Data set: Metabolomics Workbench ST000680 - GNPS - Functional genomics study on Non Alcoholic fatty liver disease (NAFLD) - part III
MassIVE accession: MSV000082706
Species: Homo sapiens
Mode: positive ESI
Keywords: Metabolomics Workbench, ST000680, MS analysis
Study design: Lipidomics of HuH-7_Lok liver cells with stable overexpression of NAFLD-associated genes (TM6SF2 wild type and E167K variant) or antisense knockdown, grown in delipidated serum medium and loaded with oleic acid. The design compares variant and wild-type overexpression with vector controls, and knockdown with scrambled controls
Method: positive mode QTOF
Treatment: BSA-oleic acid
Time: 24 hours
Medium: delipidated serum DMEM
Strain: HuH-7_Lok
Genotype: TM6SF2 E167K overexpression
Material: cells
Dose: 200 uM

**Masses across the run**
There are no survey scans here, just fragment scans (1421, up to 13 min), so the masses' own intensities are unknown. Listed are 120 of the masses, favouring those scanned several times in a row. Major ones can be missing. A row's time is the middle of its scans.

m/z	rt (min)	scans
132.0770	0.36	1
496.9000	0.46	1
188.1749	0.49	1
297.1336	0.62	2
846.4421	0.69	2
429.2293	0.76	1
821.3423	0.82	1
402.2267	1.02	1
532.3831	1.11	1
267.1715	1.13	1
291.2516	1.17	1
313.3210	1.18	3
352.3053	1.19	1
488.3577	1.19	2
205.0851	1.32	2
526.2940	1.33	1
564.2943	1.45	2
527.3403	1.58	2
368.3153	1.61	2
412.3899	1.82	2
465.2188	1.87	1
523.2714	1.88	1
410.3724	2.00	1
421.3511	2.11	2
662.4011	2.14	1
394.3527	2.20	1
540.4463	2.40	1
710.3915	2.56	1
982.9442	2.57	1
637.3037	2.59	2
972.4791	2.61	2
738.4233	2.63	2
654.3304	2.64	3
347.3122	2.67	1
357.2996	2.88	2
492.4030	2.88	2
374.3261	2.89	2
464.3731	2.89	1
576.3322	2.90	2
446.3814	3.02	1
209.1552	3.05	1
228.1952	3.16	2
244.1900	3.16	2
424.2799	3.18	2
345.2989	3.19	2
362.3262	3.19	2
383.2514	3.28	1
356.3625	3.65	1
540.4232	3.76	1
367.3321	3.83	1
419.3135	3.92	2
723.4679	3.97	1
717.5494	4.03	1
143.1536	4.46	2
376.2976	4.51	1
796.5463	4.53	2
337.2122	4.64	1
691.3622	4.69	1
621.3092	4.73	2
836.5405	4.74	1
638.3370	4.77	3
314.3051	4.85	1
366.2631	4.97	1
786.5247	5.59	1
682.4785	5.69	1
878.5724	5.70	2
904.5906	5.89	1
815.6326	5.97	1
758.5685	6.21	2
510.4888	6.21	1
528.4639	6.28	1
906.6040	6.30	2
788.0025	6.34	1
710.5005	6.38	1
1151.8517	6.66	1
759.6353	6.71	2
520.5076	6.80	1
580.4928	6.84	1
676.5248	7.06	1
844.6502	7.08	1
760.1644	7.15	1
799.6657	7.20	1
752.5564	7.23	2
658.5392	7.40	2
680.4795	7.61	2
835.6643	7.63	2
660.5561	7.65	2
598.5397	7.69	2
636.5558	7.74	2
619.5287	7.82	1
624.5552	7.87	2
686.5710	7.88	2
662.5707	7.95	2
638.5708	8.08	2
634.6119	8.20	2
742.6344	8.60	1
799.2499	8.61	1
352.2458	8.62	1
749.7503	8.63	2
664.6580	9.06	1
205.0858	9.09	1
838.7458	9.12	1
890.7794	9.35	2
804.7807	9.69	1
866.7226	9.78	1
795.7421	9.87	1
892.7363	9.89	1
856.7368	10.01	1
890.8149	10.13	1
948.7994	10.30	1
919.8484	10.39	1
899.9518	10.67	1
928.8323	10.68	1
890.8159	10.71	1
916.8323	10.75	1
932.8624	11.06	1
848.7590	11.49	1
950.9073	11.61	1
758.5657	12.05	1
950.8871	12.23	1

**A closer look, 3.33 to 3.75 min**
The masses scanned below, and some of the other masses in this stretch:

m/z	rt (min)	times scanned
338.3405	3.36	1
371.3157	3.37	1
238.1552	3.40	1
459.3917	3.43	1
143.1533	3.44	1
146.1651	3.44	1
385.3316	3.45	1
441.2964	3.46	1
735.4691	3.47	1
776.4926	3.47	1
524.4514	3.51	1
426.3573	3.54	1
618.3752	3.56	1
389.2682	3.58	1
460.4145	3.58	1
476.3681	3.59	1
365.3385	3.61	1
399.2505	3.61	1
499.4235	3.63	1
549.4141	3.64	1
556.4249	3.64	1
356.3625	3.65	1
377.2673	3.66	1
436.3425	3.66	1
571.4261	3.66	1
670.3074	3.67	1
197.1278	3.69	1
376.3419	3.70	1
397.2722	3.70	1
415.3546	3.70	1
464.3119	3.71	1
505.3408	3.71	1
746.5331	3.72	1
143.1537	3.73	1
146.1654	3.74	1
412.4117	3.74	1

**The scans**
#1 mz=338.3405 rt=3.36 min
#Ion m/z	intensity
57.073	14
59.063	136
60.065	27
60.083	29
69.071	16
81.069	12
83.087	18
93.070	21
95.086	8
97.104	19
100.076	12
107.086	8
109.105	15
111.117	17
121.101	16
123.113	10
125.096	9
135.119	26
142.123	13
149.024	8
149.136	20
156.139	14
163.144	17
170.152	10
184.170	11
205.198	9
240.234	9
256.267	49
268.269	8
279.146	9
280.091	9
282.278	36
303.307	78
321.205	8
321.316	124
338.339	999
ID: The ion is C22H44NO+.

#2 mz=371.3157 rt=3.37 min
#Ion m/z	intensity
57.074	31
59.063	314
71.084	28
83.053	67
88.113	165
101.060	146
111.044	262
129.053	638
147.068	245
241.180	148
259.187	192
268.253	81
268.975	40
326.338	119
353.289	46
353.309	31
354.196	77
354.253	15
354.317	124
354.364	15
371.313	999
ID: The ion is C22H43O4+. A better scan would help confirm this.

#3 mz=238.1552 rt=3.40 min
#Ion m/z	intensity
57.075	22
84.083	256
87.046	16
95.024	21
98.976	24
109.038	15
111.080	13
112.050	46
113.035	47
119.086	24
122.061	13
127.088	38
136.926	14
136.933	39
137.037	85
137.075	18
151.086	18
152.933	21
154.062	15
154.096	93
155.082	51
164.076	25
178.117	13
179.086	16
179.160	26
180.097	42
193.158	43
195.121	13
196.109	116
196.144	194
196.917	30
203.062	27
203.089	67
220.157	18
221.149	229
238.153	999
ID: Precursor loses C3H6 to 196.109. Low-mass fragments fit 119.086 C9H11+, 95.024 C4H3N2O+.

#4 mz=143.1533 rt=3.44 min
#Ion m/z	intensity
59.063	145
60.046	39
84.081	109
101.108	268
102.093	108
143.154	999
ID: Ion C8H19N2+, likely [M+H]+ of C8H18N2; structure open.
Assigned peaks:
- m/z 143.154 precursor
- m/z 101.108 C5H13N2+
- m/z 84.081 C5H10N+
Candidates for C8H18N2 [M+H]+, with the chance of each:
- 0.06 N,N'-di(propan-2-yl)ethene-1,2-diamine, CC(C)NC=CNC(C)C
- 0.06 N,N'-di(propan-2-yl)ethanimidamide, CC(=NC(C)C)NC(C)C
- 0.88 other

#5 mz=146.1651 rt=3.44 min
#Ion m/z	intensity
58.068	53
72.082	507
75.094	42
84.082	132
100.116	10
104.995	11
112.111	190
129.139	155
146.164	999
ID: Best ion formula, uncertain: C7H20N3+. This spectrum alone may not be enough to confirm it.

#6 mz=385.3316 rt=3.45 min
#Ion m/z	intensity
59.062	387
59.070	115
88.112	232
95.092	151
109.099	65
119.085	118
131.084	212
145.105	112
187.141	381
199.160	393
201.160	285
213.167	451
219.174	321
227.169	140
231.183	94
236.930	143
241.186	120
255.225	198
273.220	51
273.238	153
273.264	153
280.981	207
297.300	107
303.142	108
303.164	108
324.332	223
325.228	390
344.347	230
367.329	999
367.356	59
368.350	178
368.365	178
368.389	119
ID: Low-mass fragments fit 119.085 C9H11+, 88.112 C5H14N+.

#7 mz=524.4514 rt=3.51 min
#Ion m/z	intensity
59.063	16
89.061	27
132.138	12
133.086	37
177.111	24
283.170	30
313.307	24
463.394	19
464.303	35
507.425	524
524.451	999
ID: [M+NH4]+ of C28H58O7; a weak lead is CCCCCCCCCCCCCCCCOCCOCCOCCOCCOCCOCCO or something close to it. Likely class: Organooxygen compounds.
Assigned peaks:
- m/z 524.451 precursor
- m/z 507.425 C28H59O7+

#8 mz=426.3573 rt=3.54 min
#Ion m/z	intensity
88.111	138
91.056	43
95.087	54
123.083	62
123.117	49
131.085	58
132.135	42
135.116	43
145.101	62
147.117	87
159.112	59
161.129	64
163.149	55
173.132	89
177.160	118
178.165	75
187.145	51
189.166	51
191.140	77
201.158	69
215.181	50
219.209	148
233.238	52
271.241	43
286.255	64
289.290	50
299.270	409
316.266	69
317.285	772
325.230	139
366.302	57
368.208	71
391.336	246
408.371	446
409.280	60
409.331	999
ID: Best ion formula, uncertain: C25H48NO4+.
Assigned peaks:
- m/z 409.331 C25H45O4+
- m/z 366.302 C22H40NO3+
- m/z 317.285 C22H37O+
- m/z 289.290 C21H37+
- m/z 215.181 C16H23+
- m/z 173.132 C13H17+
- m/z 163.149 C12H19+
- m/z 147.117 C11H15+
- m/z 145.101 C11H13+
- m/z 135.116 C10H15+
- m/z 131.085 C10H11+
- m/z 123.117 C9H15+

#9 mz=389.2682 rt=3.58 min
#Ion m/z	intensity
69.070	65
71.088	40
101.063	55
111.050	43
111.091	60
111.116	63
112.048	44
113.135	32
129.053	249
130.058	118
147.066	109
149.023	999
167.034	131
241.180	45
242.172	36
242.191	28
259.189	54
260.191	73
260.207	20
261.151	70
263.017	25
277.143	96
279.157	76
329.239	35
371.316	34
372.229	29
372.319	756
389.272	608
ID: Low-mass fragments fit 111.116 C8H15+, 111.091 C6H11N2+, 69.070 C5H9+.

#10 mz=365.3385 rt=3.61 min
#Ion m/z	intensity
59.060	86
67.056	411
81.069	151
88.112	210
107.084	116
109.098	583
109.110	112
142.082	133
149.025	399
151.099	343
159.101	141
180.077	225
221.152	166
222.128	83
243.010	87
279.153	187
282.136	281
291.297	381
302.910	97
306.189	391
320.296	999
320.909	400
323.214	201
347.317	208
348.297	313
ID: Best ion formula, uncertain: C24H45O2+. A better scan would help confirm this.

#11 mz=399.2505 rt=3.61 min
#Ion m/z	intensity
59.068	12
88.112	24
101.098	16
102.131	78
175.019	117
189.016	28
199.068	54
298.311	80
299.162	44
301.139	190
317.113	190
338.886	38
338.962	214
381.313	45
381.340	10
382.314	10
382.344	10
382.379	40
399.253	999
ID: Best ion formula, uncertain: C23H36NaO4+.

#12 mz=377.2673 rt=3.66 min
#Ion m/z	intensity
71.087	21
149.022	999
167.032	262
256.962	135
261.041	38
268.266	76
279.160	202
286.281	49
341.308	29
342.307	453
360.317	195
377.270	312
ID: Best ion formula, uncertain: C23H37O4+. A better scan would help confirm this.

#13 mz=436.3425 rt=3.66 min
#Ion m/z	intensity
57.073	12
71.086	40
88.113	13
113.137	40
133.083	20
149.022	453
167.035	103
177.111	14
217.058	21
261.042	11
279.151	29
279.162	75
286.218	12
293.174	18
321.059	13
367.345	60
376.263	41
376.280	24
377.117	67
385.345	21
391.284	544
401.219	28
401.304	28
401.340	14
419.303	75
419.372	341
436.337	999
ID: Precursor loses C2H7N to 391.284. Low-mass fragments fit 71.086 C5H11+.

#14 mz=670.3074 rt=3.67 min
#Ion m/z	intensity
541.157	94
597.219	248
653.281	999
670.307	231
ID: Tentative formulas, best first: C32H48NO14+, score 0.58. If right, neutral C32H44O14, [M+NH4]+. If C32H48NO14+: fragment formulas: 653.281 C32H45O14+, 597.219 C28H37O14+, 541.157 C24H29O14+. Precursor loses NH3 to 653.281.

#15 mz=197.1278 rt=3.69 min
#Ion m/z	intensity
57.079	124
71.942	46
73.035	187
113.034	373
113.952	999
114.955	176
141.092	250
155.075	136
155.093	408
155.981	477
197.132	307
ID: Best ion formula, uncertain: C10H17N2O2+. This spectrum alone may not be enough to confirm it.

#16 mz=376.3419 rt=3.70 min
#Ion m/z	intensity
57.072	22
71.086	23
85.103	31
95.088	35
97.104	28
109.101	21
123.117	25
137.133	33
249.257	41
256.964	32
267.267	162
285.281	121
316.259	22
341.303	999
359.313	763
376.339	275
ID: Ion C21H46NO4+, likely [M+NH4]+ of C21H42O4; structure open. Likely class: Glycerolipids.
Assigned peaks:
- m/z 376.339 precursor
- m/z 359.313 C21H43O4+
- m/z 341.303 C21H41O3+
- m/z 267.267 C18H35O+
- m/z 249.257 C18H33+

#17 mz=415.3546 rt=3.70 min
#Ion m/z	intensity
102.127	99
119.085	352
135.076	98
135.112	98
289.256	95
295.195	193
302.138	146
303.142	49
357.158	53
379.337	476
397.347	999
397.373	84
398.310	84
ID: Best ion formula, uncertain: C28H47O2+.
Assigned peaks:
- m/z 397.347 C28H45O+
- m/z 379.337 C28H43+
- m/z 119.085 C9H11+

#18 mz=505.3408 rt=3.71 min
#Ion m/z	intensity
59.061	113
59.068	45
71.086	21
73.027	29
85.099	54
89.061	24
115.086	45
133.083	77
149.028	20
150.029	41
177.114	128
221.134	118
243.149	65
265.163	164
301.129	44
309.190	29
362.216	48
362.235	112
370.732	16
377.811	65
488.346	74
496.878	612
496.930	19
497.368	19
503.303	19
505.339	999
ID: Low-mass fragments fit 115.086 C5H11N2O+, 59.061 C2H7N2+.

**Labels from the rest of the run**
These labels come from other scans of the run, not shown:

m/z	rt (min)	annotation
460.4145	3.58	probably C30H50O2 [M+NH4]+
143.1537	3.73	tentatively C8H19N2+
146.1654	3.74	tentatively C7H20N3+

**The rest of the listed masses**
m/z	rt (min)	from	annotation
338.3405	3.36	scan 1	probably C22H44NO+
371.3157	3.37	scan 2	probably C22H43O4+
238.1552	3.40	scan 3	no label
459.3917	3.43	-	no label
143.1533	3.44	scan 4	probably C8H18N2 [M+H]+
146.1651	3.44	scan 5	tentatively C7H20N3+
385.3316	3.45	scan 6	no label
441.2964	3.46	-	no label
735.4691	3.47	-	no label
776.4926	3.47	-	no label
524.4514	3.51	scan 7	tentatively CCCCCCCCCCCCCCCCOCCOCCOCCOCCOCCOCCO or an isomer, C28H58O7 [M+NH4]+, usually a lab contaminant
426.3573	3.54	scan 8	tentatively C25H48NO4+
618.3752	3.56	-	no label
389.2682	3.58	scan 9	no label
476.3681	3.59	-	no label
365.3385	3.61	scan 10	tentatively C24H45O2+
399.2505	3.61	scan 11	tentatively C23H36NaO4+
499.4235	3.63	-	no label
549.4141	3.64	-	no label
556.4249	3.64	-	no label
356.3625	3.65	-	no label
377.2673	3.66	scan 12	tentatively C23H37O4+
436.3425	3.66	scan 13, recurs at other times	no label (perhaps background, or a peak's tail)
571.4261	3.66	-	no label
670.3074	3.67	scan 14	no label
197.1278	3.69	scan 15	tentatively C10H17N2O2+
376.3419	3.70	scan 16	probably C21H42O4 [M+NH4]+
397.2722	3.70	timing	probably [M+K]+ of the molecule that gives 376.3419 (C21H42O4)
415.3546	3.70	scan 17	tentatively C28H47O2+
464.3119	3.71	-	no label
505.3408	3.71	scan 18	no label
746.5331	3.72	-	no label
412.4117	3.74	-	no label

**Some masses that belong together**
- At 3.70 min, 2 masses probably come from one molecule, C21H42O4: 376.3419 [M+NH4]+ and 397.2722 [M+K]+.